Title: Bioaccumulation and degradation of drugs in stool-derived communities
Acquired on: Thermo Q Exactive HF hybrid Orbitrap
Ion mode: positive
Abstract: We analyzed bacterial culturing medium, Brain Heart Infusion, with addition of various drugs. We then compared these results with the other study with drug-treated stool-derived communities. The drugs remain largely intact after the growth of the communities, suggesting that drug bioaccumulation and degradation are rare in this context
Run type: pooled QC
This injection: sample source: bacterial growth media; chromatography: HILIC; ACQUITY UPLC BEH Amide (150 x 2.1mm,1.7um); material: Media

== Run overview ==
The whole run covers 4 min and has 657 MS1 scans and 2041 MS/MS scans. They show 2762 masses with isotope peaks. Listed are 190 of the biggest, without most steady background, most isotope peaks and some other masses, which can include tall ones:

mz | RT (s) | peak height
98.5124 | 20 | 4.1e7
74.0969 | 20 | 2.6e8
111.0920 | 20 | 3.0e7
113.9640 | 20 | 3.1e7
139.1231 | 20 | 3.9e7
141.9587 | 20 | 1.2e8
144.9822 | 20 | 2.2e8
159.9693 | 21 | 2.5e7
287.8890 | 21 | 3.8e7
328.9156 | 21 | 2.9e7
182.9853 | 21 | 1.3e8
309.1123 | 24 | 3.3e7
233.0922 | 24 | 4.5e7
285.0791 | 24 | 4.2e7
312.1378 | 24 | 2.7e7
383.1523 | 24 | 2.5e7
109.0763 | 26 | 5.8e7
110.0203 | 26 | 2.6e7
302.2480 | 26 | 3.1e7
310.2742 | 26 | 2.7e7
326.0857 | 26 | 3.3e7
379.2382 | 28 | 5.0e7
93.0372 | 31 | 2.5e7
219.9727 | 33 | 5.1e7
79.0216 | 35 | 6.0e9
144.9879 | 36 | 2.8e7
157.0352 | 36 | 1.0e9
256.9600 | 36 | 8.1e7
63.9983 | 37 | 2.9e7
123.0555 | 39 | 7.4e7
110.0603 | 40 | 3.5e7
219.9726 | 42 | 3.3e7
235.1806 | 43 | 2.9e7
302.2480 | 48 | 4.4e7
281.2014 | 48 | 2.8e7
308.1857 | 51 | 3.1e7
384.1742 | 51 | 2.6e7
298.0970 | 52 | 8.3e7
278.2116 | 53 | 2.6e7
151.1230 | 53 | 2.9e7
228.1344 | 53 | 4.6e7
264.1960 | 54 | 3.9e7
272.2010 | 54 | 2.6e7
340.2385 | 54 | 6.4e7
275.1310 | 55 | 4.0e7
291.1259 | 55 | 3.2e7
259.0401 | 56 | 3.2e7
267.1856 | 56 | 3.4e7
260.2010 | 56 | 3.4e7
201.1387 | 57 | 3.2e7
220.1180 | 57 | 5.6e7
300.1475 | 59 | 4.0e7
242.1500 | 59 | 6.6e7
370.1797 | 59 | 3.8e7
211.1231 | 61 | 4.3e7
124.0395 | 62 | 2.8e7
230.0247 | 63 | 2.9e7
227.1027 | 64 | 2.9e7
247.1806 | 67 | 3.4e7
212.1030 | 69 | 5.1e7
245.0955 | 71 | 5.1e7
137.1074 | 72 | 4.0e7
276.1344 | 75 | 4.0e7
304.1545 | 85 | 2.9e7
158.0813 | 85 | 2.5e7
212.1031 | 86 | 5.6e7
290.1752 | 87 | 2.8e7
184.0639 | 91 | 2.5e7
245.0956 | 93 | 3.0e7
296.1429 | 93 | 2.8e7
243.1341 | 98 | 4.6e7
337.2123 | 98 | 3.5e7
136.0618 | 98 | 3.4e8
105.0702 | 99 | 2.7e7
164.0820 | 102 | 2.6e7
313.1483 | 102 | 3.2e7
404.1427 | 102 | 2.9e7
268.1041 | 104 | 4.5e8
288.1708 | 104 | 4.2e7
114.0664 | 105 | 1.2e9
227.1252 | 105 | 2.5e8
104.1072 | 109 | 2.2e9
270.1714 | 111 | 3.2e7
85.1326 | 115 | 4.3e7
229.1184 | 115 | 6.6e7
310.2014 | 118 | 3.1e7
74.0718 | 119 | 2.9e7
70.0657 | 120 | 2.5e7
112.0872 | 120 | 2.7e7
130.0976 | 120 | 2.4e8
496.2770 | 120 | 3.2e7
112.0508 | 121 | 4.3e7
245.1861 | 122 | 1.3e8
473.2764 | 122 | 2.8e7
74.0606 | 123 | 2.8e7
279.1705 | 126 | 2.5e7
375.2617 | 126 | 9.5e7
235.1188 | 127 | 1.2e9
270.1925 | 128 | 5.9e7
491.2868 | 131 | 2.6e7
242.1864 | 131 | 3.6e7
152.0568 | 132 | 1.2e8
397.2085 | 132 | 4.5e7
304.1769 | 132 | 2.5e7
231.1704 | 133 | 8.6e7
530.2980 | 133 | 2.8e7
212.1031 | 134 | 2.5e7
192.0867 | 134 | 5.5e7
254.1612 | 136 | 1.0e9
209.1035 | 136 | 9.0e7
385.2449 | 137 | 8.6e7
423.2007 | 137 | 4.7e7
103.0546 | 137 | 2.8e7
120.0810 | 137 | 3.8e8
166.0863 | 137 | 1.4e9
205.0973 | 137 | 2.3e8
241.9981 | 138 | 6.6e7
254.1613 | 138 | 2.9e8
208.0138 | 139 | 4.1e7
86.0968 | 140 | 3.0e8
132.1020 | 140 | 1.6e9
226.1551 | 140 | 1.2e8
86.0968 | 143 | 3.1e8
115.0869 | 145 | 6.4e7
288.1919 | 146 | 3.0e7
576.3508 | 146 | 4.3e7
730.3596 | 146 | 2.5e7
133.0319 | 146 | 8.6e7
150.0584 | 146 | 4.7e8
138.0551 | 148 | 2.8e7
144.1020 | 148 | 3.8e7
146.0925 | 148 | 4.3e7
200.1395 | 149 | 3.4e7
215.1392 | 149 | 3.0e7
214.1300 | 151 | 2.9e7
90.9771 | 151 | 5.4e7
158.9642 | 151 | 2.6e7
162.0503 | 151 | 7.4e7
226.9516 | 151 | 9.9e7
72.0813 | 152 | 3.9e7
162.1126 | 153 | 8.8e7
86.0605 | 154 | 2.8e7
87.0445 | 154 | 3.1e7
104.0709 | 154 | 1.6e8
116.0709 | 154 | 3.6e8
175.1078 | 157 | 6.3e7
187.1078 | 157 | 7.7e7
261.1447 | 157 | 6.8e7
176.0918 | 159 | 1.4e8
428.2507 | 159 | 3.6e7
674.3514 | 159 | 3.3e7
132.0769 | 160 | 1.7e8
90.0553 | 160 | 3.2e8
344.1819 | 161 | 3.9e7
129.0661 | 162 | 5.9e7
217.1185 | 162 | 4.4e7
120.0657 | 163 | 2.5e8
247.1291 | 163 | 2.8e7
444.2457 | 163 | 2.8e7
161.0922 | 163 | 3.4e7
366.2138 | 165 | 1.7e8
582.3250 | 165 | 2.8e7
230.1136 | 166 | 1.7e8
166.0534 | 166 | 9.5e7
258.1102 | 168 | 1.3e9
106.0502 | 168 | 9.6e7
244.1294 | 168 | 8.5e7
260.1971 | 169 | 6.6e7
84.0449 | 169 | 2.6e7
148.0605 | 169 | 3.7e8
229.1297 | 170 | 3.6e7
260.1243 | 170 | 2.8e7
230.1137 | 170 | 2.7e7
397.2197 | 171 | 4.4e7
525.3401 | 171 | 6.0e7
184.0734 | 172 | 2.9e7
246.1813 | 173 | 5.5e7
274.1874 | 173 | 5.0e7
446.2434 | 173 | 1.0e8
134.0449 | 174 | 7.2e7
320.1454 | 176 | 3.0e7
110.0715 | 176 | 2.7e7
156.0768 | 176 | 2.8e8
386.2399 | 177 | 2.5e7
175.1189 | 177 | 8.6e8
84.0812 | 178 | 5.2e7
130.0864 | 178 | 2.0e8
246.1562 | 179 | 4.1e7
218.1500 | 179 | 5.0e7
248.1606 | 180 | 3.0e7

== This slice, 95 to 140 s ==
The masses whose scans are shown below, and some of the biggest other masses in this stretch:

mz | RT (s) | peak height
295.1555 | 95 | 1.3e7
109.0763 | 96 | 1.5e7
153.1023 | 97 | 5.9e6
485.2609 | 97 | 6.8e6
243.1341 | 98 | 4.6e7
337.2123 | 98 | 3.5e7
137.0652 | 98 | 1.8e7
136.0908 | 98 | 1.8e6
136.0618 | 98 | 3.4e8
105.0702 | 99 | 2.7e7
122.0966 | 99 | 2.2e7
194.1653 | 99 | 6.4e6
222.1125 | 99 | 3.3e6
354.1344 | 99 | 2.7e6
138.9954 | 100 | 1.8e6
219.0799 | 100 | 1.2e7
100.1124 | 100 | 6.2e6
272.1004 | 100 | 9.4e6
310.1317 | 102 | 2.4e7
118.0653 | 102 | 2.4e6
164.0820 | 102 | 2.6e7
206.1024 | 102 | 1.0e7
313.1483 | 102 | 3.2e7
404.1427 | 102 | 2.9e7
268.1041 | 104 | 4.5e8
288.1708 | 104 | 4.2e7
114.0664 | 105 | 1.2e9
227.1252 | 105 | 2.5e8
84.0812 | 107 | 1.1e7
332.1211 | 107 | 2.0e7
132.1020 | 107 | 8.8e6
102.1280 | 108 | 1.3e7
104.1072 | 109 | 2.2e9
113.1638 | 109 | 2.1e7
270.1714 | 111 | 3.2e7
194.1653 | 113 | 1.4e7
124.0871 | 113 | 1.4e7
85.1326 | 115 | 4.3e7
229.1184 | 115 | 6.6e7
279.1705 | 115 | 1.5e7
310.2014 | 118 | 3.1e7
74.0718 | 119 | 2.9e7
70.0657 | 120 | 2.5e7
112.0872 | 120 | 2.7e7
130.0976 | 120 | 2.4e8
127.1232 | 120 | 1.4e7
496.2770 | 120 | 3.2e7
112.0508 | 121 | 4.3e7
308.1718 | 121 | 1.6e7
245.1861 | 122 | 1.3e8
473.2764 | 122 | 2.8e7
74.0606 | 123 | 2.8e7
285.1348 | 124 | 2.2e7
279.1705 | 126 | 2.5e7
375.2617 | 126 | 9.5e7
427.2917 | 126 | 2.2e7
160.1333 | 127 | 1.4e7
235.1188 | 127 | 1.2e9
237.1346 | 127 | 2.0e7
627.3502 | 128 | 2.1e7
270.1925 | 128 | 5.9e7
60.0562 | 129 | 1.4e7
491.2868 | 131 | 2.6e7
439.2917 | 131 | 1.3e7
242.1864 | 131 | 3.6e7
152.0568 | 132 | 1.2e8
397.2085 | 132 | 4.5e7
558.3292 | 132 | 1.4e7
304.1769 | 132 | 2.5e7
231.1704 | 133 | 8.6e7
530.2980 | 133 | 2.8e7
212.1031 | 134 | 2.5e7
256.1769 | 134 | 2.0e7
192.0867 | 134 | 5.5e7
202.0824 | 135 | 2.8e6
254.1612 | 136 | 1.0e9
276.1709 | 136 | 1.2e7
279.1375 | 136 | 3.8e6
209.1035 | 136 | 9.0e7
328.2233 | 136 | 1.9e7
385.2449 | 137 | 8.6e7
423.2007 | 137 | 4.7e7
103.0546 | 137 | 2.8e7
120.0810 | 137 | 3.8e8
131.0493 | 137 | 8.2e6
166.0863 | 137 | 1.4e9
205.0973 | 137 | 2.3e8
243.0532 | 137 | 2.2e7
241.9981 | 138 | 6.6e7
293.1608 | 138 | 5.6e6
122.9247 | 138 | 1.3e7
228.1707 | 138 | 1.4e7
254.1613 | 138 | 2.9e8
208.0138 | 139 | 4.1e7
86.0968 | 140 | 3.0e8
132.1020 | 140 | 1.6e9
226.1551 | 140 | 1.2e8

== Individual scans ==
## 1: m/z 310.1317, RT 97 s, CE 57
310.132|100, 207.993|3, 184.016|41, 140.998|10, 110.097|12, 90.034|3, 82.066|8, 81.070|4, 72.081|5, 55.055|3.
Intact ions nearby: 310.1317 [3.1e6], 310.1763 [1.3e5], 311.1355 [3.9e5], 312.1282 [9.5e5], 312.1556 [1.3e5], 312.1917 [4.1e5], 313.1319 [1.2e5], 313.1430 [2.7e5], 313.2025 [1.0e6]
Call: Tentative: Zacopride (C15H20ClN3O2, [M+H]+), COc1cc(N)c(Cl)cc1C(=O)NC1CN2CCC1CC2, or a close isomer.
Peak formulas, by exact mass: 55.055 C4H7+ | 81.070 C6H9+ | 82.066 C5H8N+ | 90.034 C6H4N+ | 110.097 C7H12N+ | 140.998 C6H4ClNO+• | 184.016 C8H7ClNO2+ (C7H14N2 lost) | 310.132 C15H21ClN3O2+ (precursor)

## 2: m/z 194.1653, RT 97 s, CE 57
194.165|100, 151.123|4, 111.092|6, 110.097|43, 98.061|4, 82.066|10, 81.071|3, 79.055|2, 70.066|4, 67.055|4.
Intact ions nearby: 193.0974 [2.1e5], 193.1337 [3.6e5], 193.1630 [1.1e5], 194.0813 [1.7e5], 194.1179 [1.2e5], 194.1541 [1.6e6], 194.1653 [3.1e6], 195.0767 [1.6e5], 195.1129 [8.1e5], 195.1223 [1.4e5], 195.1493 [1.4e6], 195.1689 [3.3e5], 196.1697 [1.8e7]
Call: Ion C11H20N3+, likely [M+H]+ of C11H19N3; structure open.
Structure candidates for C11H19N3 [M+H]+, most likely first: C1CN=C(NC2CN3CCC2CC3)C1 0.11 | C1CNC(CC2CN3CCC2CC3)=N1 0.05 | something else 0.84
Peak formulas, by exact mass: 67.055 C5H7+ (C6H13N3 lost) | 70.066 C4H8N+ (C7H12N2 lost) | 79.055 C6H7+ (C5H13N3 lost) | 81.071 C6H9+ (C5H11N3 lost) | 82.066 C5H8N+ (C6H12N2 lost) | 110.097 C7H12N+ (C4H8N2 lost) | 111.092 C6H11N2+ (C5H9N lost) | 151.123 C9H15N2+ (C2H5N lost) | 194.165 C11H20N3+ (precursor)

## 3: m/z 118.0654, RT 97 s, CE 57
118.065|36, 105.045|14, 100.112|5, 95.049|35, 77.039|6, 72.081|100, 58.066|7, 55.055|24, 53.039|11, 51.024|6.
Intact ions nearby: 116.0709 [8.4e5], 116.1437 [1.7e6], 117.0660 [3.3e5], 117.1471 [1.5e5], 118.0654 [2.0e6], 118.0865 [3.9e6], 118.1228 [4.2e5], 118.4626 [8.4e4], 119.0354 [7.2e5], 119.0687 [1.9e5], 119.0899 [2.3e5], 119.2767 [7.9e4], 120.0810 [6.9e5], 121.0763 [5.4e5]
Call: Ion formula C8H8N+; adduct and structure open. A better scan would help confirm this. Some main peaks are unassigned, so the spectrum may be mixed. The spectrum may be mixed.

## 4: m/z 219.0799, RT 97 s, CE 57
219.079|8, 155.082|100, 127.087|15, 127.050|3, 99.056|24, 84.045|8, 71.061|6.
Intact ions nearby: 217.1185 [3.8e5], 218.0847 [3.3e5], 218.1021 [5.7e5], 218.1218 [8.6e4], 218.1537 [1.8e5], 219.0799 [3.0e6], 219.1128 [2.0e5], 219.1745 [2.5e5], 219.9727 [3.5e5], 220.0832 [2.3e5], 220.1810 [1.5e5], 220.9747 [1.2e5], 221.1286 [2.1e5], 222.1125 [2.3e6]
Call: Ion C8H15N2O3S+, likely [M+H]+ of C8H14N2O3S; structure open. Class: Carboxylic acids and derivatives.
Structure candidates for C8H14N2O3S [M+H]+, most likely first: CC1NC(=O)C(CC[S+](C)[O-])NC1=O (in silico) 0.10 | something else 0.90
Peak formulas, by exact mass: 71.061 C3H7N2+ (C5H8O3S lost) | 84.045 C4H6NO+ (C4H9NO2S lost) | 99.056 C4H7N2O+ (C4H8O2S lost) | 127.087 C6H11N2O+ (C2H4O2S lost) | 155.082 C7H11N2O2+ (CH4OS lost) | 219.079 C8H15N2O3S+ (precursor)

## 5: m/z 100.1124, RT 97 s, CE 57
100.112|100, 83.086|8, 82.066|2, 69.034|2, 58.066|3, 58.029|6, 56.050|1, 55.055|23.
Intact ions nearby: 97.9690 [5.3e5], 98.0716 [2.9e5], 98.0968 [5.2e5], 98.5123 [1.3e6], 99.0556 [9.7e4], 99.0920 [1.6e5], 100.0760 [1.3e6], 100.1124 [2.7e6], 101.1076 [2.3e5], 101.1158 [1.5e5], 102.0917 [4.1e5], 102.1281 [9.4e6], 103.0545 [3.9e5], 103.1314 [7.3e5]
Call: [M+H]+ of Cyclohexylamine (C6H13N); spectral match. NC1CCCCC1.
Peak formulas, by exact mass: 55.055 C4H7+ (C2H7N lost) | 83.086 C6H11+ (NH3 lost) | 100.112 C6H14N+ (precursor)

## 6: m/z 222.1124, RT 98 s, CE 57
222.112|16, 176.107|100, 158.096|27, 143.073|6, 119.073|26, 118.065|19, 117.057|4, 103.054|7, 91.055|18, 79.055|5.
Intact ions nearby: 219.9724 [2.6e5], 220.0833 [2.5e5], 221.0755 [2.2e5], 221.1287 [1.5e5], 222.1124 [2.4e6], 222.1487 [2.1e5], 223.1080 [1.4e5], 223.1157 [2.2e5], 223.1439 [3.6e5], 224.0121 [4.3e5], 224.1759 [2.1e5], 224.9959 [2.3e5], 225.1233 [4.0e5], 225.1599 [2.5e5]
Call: Tentatively 2-(2-oxopropylamino)-3-phenylpropanoic acid, CC(=O)CNC(Cc1ccccc1)C(=O)O (C12H15NO3, [M+H]+). Class: Carboxylic acids and derivatives.
Structure candidates for C12H15NO3 [M+H]+, most likely first: 2-(2-oxopropylamino)-3-phenylpropanoic acid, CC(=O)CNC(Cc1ccccc1)C(=O)O 0.65 | something else 0.35
Peak formulas, by exact mass: 79.055 C6H7+ (C6H9NO3 lost) | 91.055 C7H7+ (C5H9NO3 lost) | 103.054 C8H7+ (C4H9NO3 lost) | 118.065 C8H8N+ (C4H8O3 lost) | 119.073 C8H9N+• | 158.096 C11H12N+ (CH2O2 + H2O lost) | 176.107 C11H14NO+ (CH2O2 lost) | 222.112 C12H16NO3+ (precursor)

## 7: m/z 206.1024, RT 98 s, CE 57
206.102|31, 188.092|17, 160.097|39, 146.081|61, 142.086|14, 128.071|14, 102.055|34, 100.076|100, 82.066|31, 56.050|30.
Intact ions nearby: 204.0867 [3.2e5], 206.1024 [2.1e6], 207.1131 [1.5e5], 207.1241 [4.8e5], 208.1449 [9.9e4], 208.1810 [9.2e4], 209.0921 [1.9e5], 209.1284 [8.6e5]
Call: Ion C8H16NO5+, likely [M+H]+ of C8H15NO5; structure open.
Structure candidates for C8H15NO5 [M+H]+, most likely first: COC(=O)C(C)NC(C(=O)O)C(C)O (in silico) 0.07 | CC(CC(=O)O)NC(C(=O)O)C(C)O (in silico) 0.03 | something else 0.90
Peak formulas, by exact mass: 56.050 C3H6N+ (C5H10O5 lost) | 82.066 C5H8N+ (C3H8O5 lost) | 100.076 C5H10NO+ (C3H6O4 lost) | 102.055 C4H8NO2+ (C4H8O3 lost) | 128.071 C6H10NO2+ (C2H6O3 lost) | 142.086 C7H12NO2+ (CH2O2 + H2O lost) | 146.081 C6H12NO3+ (C2H4O2 lost) | 160.097 C7H14NO3+ (CH2O2 lost) | 188.092 C8H14NO4+ (H2O lost) | 206.102 C8H16NO5+ (precursor)

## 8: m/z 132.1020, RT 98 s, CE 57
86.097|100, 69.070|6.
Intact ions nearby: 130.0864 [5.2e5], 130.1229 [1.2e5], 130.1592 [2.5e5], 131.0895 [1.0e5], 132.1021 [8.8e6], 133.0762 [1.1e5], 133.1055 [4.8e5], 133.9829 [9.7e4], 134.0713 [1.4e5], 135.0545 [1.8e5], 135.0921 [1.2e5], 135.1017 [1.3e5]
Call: Ion formula C6H14NO2+; adduct and structure open.
Peak formulas, by exact mass: 69.070 C5H9+ (CH5NO2 lost) | 86.097 C5H12N+ (CH2O2 lost)

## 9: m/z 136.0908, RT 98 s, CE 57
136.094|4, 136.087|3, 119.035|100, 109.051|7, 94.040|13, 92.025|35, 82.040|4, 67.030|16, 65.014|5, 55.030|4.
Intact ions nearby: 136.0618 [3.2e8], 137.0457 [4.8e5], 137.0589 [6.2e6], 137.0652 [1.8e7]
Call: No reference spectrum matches. No confident formula. The spectrum may be mixed.

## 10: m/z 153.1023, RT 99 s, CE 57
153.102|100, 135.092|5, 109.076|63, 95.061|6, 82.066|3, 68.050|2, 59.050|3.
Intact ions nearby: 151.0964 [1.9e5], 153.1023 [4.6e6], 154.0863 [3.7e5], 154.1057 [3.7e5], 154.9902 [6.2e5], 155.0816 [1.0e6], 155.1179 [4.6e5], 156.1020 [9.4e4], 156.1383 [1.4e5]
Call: Ion formula C8H13N2O+; adduct and structure open.
Peak formulas, by exact mass: 59.050 C3H7O+ (C5H6N2 lost) | 82.066 C5H8N+ (C3H5NO lost) | 95.061 C5H7N2+ (C3H6O lost) | 109.076 C6H9N2+ (C2H4O lost) | 135.092 C8H11N2+ (H2O lost) | 153.102 C8H13N2O+ (precursor)

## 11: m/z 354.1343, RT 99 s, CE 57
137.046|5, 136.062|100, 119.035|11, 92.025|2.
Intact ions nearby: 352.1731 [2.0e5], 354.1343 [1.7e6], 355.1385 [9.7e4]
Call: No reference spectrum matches. No confident formula. Fragments with one fitting formula: 137.046 C5H5N4O+, 136.062 C5H6N5+, 119.035 C5H3N4+. Possible markers: 136.062 (protonated adenine).

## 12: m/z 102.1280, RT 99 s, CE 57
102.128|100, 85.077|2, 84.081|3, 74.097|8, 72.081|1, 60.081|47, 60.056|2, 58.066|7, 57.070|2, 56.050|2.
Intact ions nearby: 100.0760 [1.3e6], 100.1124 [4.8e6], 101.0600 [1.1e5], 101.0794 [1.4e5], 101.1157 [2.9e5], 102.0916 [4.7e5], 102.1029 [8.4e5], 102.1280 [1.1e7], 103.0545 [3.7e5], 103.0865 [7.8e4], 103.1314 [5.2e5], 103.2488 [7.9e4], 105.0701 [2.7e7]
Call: Ion formula C6H16N+; adduct and structure open.
Peak formulas, by exact mass: 57.070 C4H9+ (C2H7N lost) | 58.066 C3H8N+ (C3H8 lost) | 60.081 C3H10N+ (C3H6 lost) | 74.097 C4H12N+ (C2H4 lost) | 102.128 C6H16N+ (precursor)

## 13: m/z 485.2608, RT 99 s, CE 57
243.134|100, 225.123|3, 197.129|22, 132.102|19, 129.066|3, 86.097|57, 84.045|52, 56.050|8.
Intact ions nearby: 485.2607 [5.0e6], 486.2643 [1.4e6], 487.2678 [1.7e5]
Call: Ion formula probably C22H37N4O8+. Class: Carboxylic acids and derivatives.
Peak formulas, by exact mass: 56.050 C3H6N+ | 84.045 C4H6NO+ | 86.097 C5H12N+ | 132.102 C6H14NO2+ | 197.129 C10H17N2O2+ | 243.134 C11H19N2O4+

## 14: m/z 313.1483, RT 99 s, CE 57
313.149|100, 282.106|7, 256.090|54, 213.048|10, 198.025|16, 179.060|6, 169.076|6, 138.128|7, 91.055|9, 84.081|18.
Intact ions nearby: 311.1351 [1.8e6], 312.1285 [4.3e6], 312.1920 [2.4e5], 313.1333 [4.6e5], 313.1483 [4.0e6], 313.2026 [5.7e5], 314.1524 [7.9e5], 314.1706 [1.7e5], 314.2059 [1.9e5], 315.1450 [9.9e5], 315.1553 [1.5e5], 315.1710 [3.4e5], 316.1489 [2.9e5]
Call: Formula C17H20N4S, ion [M+H]+. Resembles olanzapine (Cc1cc2c(s1)Nc1ccccc1N=C2N1CCN(C)CC1) but not peak for peak; possibly an isomer. The spectrum does not separate it from Cc1cc2c(s1)=Nc1ccccc1NC=2N1CCN(C)CC1.
Peak formulas, by exact mass: 84.081 C5H10N+ | 169.076 C11H9N2+ (C6H12N2S lost) | 179.060 C12H7N2+ (C5H14N2S lost) | 198.025 C11H6N2S+• | 213.048 C12H9N2S+ (C5H12N2 lost) | 256.090 C14H14N3S+ (C3H7N lost) | 282.106 C16H16N3S+ (CH5N lost) | 313.149 C17H21N4S+ (precursor)

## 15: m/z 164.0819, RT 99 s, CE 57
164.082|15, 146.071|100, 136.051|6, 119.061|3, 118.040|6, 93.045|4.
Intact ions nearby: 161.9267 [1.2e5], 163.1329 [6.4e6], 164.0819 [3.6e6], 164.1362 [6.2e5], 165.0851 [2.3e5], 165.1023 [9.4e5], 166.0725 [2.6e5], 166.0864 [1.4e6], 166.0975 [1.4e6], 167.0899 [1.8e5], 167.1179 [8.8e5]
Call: Ion C8H10N3O+, likely [M+H]+ of C8H9N3O; structure open.
Peak formulas, by exact mass: 118.040 C6H4N3+ (C2H6O lost) | 136.051 C6H6N3O+ (C2H4 lost) | 146.071 C8H8N3+ (H2O lost) | 164.082 C8H10N3O+ (precursor)

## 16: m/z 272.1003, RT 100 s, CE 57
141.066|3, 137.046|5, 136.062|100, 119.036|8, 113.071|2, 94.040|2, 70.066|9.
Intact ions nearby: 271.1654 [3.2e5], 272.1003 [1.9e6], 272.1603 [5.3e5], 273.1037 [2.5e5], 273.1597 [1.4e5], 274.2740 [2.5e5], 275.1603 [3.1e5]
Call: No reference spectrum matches. No confident formula. Fragments with one fitting formula: 136.062 C5H6N5+, 119.036 C5H3N4+, 70.066 C4H8N+. Possible markers: 136.062 (protonated adenine).

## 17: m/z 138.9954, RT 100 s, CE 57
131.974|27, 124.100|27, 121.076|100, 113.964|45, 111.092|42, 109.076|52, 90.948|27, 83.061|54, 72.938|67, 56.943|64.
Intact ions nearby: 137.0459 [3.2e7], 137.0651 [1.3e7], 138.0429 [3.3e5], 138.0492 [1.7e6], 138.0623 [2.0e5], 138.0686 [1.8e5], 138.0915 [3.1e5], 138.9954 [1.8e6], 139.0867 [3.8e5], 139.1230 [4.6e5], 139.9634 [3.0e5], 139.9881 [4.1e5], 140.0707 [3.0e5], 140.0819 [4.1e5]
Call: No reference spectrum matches. No confident formula.

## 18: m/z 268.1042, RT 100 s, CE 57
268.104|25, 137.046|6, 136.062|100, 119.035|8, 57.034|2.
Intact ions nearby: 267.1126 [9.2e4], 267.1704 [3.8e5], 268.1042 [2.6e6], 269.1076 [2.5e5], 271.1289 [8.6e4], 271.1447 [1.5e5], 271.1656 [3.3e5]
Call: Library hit: Adenosine; C10H13N5O4; [M+H]+; Nc1ncnc2c1ncn2C1OC(CO)C(O)C1O.
Peak formulas, by exact mass: 57.034 C3H5O+ | 119.035 C5H3N4+ (C5H11NO4 lost) | 136.062 C5H6N5+ protonated adenine | 137.046 C5H5N4O+ (C5H9NO3 lost) | 268.104 C10H14N5O4+ (precursor)

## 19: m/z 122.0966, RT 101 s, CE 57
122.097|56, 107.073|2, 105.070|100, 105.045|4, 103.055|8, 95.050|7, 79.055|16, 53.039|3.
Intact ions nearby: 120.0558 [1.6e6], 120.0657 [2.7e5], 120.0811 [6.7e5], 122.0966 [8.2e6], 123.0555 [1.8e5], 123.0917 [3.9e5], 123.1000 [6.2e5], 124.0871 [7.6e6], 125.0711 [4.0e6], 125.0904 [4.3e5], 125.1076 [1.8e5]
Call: Ion formula C8H12N+; adduct and structure open.
Peak formulas, by exact mass: 79.055 C6H7+ (C2H5N lost) | 105.070 C8H9+ (NH3 lost) | 122.097 C8H12N+ (precursor)

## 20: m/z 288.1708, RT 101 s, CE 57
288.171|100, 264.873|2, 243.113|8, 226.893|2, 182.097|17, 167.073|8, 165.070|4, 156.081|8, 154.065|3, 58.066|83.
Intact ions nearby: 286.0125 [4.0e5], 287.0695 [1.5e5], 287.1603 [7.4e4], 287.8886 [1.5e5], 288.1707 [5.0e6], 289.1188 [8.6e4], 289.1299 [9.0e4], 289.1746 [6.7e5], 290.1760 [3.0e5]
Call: Putatively Zolmitriptan (C16H21N3O2, [M+H]+): CN(C)CCc1c[nH]c2ccc(CC3COC(=O)N3)cc12.
Peak formulas, by exact mass: 58.066 C3H8N+ dimethyliminium | 154.065 C11H8N+ (C5H14N2O2 lost) | 156.081 C11H10N+ (C5H12N2O2 lost) | 165.070 C13H9+ | 182.097 C13H12N+ (C3H10N2O2 lost) | 243.113 C14H15N2O2+ (C2H7N lost) | 288.171 C16H22N3O2+ (precursor)

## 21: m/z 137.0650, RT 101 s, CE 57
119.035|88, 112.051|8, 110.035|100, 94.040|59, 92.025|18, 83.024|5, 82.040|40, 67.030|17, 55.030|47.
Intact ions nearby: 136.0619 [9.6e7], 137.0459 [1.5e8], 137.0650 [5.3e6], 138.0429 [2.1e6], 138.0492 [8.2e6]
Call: Ion formula probably C5H6N5+. The selected precursor is its M+1 isotope peak. The spectrum may be mixed.

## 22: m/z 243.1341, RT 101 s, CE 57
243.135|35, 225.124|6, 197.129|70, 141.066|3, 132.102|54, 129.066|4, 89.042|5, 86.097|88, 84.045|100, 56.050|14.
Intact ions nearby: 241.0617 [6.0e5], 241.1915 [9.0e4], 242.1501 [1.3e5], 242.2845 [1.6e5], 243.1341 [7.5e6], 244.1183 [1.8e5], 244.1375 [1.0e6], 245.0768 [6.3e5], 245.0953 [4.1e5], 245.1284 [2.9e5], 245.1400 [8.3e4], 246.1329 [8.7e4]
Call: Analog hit: Pyroglutamylvaline | CC(C)C(NC(=O)C1CCC(=O)N1)C(=O)O | [M+H]+ | delta +14.0157 | +CH2. So [M+H]+ of C11H18N2O4. Probably one more CH2 (methylated form or homolog); the site is not known. Treat the relationship as a lead only.
Peak formulas, by exact mass: 56.050 C3H6N+ (C8H13NO4 lost) | 84.045 C4H6NO+ (C7H13NO3 lost) | 86.097 C5H12N+ (C6H7NO4 lost) | 129.066 C5H9N2O2+ (C6H10O2 lost) | 132.102 C6H14NO2+ (C5H5NO2 lost) | 197.129 C10H17N2O2+ (CH2O2 lost) | 225.124 C11H17N2O3+ (H2O lost) | 243.135 C11H19N2O4+ (precursor)

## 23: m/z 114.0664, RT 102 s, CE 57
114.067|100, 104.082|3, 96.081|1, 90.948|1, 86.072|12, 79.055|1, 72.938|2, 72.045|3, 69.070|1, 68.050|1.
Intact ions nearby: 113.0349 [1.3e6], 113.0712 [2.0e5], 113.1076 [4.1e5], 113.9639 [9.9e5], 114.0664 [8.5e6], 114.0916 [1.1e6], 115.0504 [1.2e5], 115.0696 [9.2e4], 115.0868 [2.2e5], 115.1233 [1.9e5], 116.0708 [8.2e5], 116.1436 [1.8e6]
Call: Ion formula C4H8N3O+; adduct and structure open. May be an in-source fragment.
Peak formulas, by exact mass: 72.045 C3H6NO+ (CH2N2 lost) | 86.072 C3H8N3+ (CO lost) | 114.067 C4H8N3O+ (precursor)

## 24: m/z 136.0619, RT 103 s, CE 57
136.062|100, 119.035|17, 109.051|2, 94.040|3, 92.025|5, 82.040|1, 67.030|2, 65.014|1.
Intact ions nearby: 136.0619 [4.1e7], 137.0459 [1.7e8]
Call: Ion formula C5H6N5+; adduct and structure open.
Peak formulas, by exact mass: 65.014 C3HN2+ (C2H5N3 lost) | 67.030 C3H3N2+ (C2H3N3 lost) | 82.040 C3H4N3+ (C2H2N2 lost) | 92.025 C4H2N3+ (CH4N2 lost) | 94.040 C4H4N3+ (CH2N2 lost) | 109.051 C4H5N4+ (HCN lost) | 119.035 C5H3N4+ (NH3 lost) | 136.062 C5H6N5+ (precursor)

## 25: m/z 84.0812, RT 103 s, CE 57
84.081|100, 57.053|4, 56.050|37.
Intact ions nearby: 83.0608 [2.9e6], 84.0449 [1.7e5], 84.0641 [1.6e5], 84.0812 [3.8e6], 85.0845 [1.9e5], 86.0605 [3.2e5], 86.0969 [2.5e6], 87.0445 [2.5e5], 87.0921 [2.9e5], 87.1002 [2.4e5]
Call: Ion formula C5H10N+; adduct and structure open.
Structure candidates for C5H9N [M+H]+, most likely first: Pentanenitrile, CCCCC#N 0.20 | 2-Methylbutyronitrile, CCC(C)C#N 0.06 | N-ethylcyclopropen-1-amine, CCNC1=CC1 0.04 | something else 0.70
Peak formulas, by exact mass: 56.050 C3H6N+ (C2H4 lost) | 84.081 C5H10N+ (precursor)

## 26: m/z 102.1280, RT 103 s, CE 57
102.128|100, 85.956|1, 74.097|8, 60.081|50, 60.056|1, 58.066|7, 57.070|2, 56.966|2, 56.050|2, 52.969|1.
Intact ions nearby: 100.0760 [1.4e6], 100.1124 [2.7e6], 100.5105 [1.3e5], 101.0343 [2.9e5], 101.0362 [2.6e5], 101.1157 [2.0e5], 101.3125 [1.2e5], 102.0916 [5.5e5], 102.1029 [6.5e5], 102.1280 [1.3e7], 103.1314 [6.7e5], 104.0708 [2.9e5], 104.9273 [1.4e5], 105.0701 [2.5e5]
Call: Ion formula C6H16N+; adduct and structure open. Class: Organonitrogen compounds.
Peak formulas, by exact mass: 58.066 C3H8N+ (C3H8 lost) | 60.081 C3H10N+ (C3H6 lost) | 74.097 C4H12N+ (C2H4 lost) | 102.128 C6H16N+ (precursor)

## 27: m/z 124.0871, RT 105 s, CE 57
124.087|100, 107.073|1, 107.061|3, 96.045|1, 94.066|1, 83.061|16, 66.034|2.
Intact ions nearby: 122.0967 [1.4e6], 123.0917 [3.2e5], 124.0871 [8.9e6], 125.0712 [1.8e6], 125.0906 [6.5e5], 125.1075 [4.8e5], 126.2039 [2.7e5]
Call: Ion formula C6H10N3+; adduct and structure open.
Peak formulas, by exact mass: 66.034 C4H4N+ (C2H6N2 lost) | 83.061 C4H7N2+ (C2H3N lost) | 107.061 C6H7N2+ (NH3 lost) | 124.087 C6H10N3+ (precursor)

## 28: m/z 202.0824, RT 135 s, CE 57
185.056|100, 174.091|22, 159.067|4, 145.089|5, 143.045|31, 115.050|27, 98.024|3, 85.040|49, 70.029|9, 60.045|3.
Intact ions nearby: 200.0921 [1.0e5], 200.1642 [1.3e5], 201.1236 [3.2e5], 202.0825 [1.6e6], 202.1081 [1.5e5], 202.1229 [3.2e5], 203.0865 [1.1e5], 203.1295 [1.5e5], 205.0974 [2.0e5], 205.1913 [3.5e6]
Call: Ion formula C7H12N3O4+; adduct and structure open.
Peak formulas, by exact mass: 70.029 C3H4NO+ (C4H8N2O3 lost) | 85.040 C3H5N2O+ (C4H7NO3 lost) | 115.050 C4H7N2O2+ (C3H5NO2 lost) | 143.045 C5H7N2O3+ (C2H5NO lost) | 185.056 C7H9N2O4+ (NH3 lost)

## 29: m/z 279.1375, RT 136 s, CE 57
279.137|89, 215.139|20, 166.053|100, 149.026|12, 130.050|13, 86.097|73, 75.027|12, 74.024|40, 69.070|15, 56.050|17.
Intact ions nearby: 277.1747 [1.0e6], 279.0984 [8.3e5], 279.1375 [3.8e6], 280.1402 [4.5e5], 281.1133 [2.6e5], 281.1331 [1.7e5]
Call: Ion C11H23N2O4S+, likely [M+H]+ of C11H22N2O4S; structure open.
Structure candidates for C11H22N2O4S [M+H]+, most likely first: Ile-Met(O), CCC(C)C(N)C(=O)NC(CC[S+](C)[O-])C(=O)O 0.32 | CC(C)CC(N)C(=O)NC(CCS(C)=O)C(=O)O 0.09 | something else 0.59
Peak formulas, by exact mass: 56.050 C3H6N+ | 69.070 C5H9+ | 74.024 C2H4NO2+ | 86.097 C5H12N+ (C6H11NO4S lost) | 130.050 C5H8NO3+ (C6H15NOS lost) | 166.053 C5H12NO3S+ (C6H11NO lost) | 215.139 C10H19N2O3+ (CH4OS lost) | 279.137 C11H23N2O4S+ (precursor)

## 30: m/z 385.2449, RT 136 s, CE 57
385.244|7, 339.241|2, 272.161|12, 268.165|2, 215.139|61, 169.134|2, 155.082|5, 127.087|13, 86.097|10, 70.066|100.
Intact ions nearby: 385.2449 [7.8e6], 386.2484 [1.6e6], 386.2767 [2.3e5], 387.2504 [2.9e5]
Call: Ion C18H33N4O5+, likely [M+H]+ of C18H32N4O5; structure open. Class: Polypeptides.
Structure candidates for C18H32N4O5 [M+H]+, most likely first: CC(C)CC(N)C(=O)NCC(=O)N1CCCC1C(=O)NC(C(=O)O)C(C)C (in silico) 0.11 | CCC(C)C(N)C(=O)NCC(=O)N1CCCC1C(=O)NC(C(=O)O)C(C)C (in silico) 0.09 | something else 0.80
Peak formulas, by exact mass: 70.066 C4H8N+ | 86.097 C5H12N+ | 127.087 C6H11N2O+ | 155.082 C7H11N2O2+ | 215.139 C10H19N2O3+ (C8H14N2O2 lost) | 272.161 C12H22N3O4+ (C6H11NO lost) | 385.244 C18H33N4O5+ (precursor)

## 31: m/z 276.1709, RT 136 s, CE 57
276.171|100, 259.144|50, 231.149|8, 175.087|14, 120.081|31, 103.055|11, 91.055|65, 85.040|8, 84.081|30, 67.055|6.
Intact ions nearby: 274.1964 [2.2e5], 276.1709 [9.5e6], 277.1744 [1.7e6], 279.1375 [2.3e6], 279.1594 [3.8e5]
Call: Ion C15H22N3O2+, likely [M+H]+ of C15H21N3O2; structure open.
Structure candidates for C15H21N3O2 [M+H]+, most likely first: 3-(4-aminobutyl)-6-benzylpiperazine-2,5-dione, NCCCCC1NC(=O)C(Cc2ccccc2)NC1=O 0.17 | CC(C)(N)CC1NC(=O)C(Cc2ccccc2)NC1=O (in silico) 0.05 | something else 0.78
Peak formulas, by exact mass: 67.055 C5H7+ | 84.081 C5H10N+ (C10H12N2O2 lost) | 85.040 C3H5N2O+ (C12H17NO lost) | 91.055 C7H7+ (C8H15N3O2 lost) | 103.055 C8H7+ (C7H15N3O2 lost) | 120.081 C8H10N+ (C7H12N2O2 lost) | 175.087 C10H11N2O+ (C5H11NO lost) | 231.149 C14H19N2O+ (CH3NO lost) | 259.144 C15H19N2O2+ (NH3 lost) | 276.171 C15H22N3O2+ (precursor)

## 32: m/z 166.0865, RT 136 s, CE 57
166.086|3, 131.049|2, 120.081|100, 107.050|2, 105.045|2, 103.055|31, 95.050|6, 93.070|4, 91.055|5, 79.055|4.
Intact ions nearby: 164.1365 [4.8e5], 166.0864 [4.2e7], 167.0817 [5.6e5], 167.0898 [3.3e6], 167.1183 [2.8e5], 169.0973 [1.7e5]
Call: Putatively Phenylalanine (C9H11NO2, [M+H]+): NC(Cc1ccccc1)C(=O)O.
Peak formulas, by exact mass: 79.055 C6H7+ (*c1ccccc1) | 91.055 C7H7+ benzyl/tropylium | 93.070 C7H9+ (*Cc1ccccc1) | 95.050 C6H7O+ (C3H5NO lost) | 103.055 C8H7+ (CH5NO2 lost) | 107.050 C7H7O+ (C2H5NO lost) | 120.081 C8H10N+ phenylalanine immonium | 166.086 C9H12NO2+ (precursor)

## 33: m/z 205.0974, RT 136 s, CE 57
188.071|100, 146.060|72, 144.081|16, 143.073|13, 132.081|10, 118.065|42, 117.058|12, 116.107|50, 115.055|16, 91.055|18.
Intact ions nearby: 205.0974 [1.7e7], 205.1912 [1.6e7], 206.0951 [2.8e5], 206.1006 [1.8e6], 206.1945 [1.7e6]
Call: Neutral formula C11H12N2O2 ([M+H]+); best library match Tryptophan, SMILES NC(Cc1c[nH]c2ccccc12)C(=O)O.
Peak formulas, by exact mass: 91.055 C7H7+ (C4H6N2O2 lost) | 115.055 C9H7+ (C2H6N2O2 lost) | 117.058 C8H7N+• | 118.065 C8H8N+ (*c1c[nH]c2ccccc12) | 132.081 C9H10N+ (*Cc1c[nH]c2ccccc12) | 143.073 C10H9N+• | 144.081 C10H10N+ (CH3NO2 lost) | 146.060 C9H8NO+ (C2H5NO lost) | 188.071 C11H10NO2+ (NH3 lost)

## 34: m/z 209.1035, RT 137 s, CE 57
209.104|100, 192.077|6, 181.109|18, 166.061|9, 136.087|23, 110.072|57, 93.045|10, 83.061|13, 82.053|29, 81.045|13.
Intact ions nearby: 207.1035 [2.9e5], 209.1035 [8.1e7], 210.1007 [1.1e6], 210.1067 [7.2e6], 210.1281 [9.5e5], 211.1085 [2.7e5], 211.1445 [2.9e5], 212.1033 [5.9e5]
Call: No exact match. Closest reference: Cyclo(his-pro), O=C1NC(Cc2cnc[nH]2)C(=O)N2CCCC12 ([M+H]+ 235.1190), shifted by -26.0157 (-C2H2). Likely C9H12N4O2, observed as [M+H]+. Reads as C2H2 fewer. The link is tentative.
Peak formulas, by exact mass: 81.045 C4H5N2+ (C5H8N2O2 lost) | 83.061 C4H7N2+ (C5H6N2O2 lost) | 93.045 C5H5N2+ (C4H8N2O2 lost) | 110.072 C5H8N3+ (C4H5NO2 lost) | 136.087 C7H10N3+ (C2H3NO2 lost) | 166.061 C7H8N3O2+ (C2H5N lost) | 181.109 C8H13N4O+ (CO lost) | 209.104 C9H13N4O2+ (precursor)

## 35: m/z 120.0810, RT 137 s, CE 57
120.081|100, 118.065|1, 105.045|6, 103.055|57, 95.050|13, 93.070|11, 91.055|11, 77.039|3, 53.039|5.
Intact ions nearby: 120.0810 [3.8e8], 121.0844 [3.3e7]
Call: Appears at about the same time as scan 32, which has this ion among its fragments, so it may be a piece formed before the scan. Going by this scan only: Ion formula C8H10N+; adduct and structure open. May be an in-source fragment.
Peak formulas, by exact mass: 53.039 C4H5+ (C4H5N lost) | 77.039 C6H5+ (C2H5N lost) | 91.055 C7H7+ (CH3N lost) | 93.070 C7H9+ (HCN lost) | 103.055 C8H7+ (NH3 lost) | 120.081 C8H10N+ (precursor)

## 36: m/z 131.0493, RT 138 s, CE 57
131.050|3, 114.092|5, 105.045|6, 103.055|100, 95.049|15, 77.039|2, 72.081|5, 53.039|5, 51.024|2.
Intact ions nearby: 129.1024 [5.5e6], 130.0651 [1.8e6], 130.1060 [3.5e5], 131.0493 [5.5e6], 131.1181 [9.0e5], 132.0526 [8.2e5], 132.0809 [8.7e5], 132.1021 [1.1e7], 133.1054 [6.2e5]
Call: Ion formula C9H7O+; adduct and structure open.
Peak formulas, by exact mass: 103.055 C8H7+ (CO lost) | 131.050 C9H7O+ (precursor)

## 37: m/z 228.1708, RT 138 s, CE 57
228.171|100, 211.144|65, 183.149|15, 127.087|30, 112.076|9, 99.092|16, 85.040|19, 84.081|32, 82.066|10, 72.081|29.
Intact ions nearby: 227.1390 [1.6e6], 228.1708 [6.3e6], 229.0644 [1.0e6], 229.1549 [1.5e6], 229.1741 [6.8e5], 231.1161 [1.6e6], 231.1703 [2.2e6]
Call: Ion formula C11H22N3O2+; adduct and structure open.
Structure candidates for C11H21N3O2 [M+H]+, most likely first: 3-(4-aminobutyl)-6-propan-2-ylpiperazine-2,5-dione, CC(C)C1NC(=O)C(CCCCN)NC1=O (in silico) 0.10 | something else 0.90
Peak formulas, by exact mass: 72.081 C4H10N+ (C7H12N2O2 lost) | 82.066 C5H8N+ (C6H14N2O2 lost) | 84.081 C5H10N+ (C6H12N2O2 lost) | 85.040 C3H5N2O+ (C8H17NO lost) | 99.092 C5H11N2+ (C6H11NO2 lost) | 112.076 C6H10NO+ (C5H12N2O lost) | 127.087 C6H11N2O+ (C5H11NO lost) | 183.149 C10H19N2O+ (CH3NO lost) | 211.144 C11H19N2O2+ (NH3 lost) | 228.171 C11H22N3O2+ (precursor)

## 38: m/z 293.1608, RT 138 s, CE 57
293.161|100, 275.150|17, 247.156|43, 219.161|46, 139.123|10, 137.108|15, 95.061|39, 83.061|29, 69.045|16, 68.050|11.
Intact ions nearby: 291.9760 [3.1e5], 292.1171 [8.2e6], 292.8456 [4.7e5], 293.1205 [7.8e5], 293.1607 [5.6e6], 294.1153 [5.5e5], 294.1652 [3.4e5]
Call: Ion formula probably C14H21N4O3+.
Peak formulas, by exact mass: 68.050 C4H6N+ | 69.045 C3H5N2+ | 83.061 C4H7N2+ | 95.061 C5H7N2+ (C9H14N2O3 lost) | 137.108 C8H13N2+ (C6H8N2O3 lost) | 139.123 C8H15N2+ (C6H6N2O3 lost) | 219.161 C12H19N4+ (C2H2O3 lost) | 247.156 C13H19N4O+ (CH2O2 lost) | 275.150 C14H19N4O2+ (H2O lost) | 293.161 C14H21N4O3+ (precursor)

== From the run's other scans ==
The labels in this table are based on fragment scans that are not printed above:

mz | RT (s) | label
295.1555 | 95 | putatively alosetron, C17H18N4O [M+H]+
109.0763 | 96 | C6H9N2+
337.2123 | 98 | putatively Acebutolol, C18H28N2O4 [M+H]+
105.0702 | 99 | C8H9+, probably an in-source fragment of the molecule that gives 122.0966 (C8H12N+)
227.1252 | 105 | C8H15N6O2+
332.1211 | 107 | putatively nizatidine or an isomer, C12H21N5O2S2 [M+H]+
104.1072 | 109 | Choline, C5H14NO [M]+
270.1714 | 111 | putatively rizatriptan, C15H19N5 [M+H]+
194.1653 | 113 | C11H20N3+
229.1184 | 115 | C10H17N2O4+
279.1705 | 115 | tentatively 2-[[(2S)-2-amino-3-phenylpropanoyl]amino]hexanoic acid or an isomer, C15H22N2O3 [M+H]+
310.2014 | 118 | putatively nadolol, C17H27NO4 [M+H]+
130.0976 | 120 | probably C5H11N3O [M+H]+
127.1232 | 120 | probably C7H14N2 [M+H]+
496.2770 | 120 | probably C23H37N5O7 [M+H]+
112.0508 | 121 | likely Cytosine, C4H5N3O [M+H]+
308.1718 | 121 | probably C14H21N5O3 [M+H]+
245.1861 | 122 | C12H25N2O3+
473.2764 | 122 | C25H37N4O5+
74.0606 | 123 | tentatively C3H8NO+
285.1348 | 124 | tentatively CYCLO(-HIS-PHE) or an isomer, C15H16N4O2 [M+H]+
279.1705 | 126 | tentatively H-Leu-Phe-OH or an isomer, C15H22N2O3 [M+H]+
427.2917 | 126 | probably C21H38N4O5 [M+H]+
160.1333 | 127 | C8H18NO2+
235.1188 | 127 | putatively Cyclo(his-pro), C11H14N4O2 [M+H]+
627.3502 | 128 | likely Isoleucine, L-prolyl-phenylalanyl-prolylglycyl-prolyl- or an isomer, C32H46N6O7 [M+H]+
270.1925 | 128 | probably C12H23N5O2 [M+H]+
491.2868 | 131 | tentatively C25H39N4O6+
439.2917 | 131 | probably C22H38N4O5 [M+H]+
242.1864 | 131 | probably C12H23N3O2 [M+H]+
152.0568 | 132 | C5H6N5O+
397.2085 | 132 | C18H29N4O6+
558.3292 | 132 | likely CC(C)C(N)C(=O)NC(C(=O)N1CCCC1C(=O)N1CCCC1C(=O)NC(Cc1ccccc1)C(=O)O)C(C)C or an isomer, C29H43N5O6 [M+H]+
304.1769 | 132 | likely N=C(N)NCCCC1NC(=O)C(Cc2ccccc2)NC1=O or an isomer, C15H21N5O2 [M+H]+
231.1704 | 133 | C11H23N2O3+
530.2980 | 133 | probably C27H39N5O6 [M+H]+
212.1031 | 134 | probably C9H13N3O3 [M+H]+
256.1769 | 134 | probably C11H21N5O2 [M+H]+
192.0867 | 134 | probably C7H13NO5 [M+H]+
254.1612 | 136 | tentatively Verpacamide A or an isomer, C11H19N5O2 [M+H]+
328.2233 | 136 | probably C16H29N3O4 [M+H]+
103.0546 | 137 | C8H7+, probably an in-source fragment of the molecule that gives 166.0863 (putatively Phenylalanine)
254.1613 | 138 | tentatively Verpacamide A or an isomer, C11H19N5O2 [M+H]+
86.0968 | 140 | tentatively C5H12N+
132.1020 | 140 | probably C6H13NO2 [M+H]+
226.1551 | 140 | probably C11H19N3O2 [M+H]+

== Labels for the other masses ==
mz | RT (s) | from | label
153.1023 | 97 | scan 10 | C8H13N2O+
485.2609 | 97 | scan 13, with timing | probably [2M+H]+ of the molecule that gives 243.1341 (C11H18N2O4)
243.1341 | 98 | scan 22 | probably C11H18N2O4 [M+H]+
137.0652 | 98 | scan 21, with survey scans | probably an isotope peak of 136.0618
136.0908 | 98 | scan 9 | unassigned
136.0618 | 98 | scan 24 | C5H6N5+
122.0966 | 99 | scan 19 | C8H12N+
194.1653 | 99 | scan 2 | probably C11H19N3 [M+H]+
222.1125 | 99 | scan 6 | tentatively 2-(2-oxopropylamino)-3-phenylpropanoic acid, C12H15NO3 [M+H]+
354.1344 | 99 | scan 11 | unassigned
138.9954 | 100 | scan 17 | unassigned
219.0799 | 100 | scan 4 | probably C8H14N2O3S [M+H]+
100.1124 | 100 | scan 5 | putatively Cyclohexylamine, C6H13N [M+H]+, usually a lab contaminant
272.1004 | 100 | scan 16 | unassigned
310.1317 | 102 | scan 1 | tentatively Zacopride or an isomer, C15H20ClN3O2 [M+H]+
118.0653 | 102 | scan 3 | probably C8H8N+ (the spectrum may be mixed)
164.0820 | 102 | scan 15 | probably C8H9N3O [M+H]+
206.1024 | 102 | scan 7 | probably C8H15NO5 [M+H]+
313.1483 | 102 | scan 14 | tentatively olanzapine or an isomer, C17H20N4S [M+H]+
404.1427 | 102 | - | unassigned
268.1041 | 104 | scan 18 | putatively Adenosine, C10H13N5O4 [M+H]+
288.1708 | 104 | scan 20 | putatively Zolmitriptan, C16H21N3O2 [M+H]+
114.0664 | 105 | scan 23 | C4H8N3O+
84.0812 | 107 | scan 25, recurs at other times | C5H10N+ (perhaps background, or a peak's tail)
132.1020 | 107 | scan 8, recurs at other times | C6H14NO2+ (perhaps background, or a peak's tail)
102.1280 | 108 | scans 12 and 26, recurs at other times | C6H16N+ (perhaps background, or a peak's tail)
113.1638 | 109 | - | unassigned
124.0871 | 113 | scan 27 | C6H10N3+
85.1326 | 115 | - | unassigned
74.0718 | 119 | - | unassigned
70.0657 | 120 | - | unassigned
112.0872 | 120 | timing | probably [M+H-H2O]+ of the molecule that gives 130.0976 (C5H11N3O)
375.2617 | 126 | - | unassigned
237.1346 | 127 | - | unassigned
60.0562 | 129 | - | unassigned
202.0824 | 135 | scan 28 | C7H12N3O4+
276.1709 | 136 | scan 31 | probably C15H21N3O2 [M+H]+
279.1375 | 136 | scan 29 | probably C11H22N2O4S [M+H]+
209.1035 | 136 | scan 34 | probably C9H12N4O2 [M+H]+
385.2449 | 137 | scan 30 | probably C18H32N4O5 [M+H]+
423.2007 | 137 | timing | probably [M+K]+ of the molecule that gives 385.2449 (C18H32N4O5)
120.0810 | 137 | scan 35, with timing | C8H10N+, probably an in-source fragment of the molecule that gives 166.0863 (putatively Phenylalanine)
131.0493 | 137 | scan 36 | C9H7O+
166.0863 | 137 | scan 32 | putatively Phenylalanine, C9H11NO2 [M+H]+
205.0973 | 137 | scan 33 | putatively Tryptophan, C11H12N2O2 [M+H]+
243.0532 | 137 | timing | probably [M+K]+ of the molecule that gives 205.0973 (putatively Tryptophan)
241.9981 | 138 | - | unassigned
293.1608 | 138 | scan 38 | tentatively C14H21N4O3+
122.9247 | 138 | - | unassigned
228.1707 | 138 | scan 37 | C11H22N3O2+
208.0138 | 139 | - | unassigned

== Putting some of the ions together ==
- At 98 s, 2 masses probably come from one molecule, C11H18N2O4: 243.1341 [M+H]+ and 485.2609 [2M+H]+.
- At 120 s, 2 masses probably come from one molecule, C5H11N3O: 130.0976 [M+H]+ and 112.0872 [M+H-H2O]+.
- At 137 s, 2 masses probably come from one molecule, C18H32N4O5: 385.2449 [M+H]+ and 423.2007 [M+K]+.
- At 137 s, 3 masses probably come from one molecule, putatively Phenylalanine (C9H11NO2): 166.0863 [M+H]+, 103.0546 fragment and 120.0810 fragment.
- At 137 s, 2 masses probably come from one molecule, putatively Tryptophan (C11H12N2O2): 205.0973 [M+H]+ and 243.0532 [M+K]+.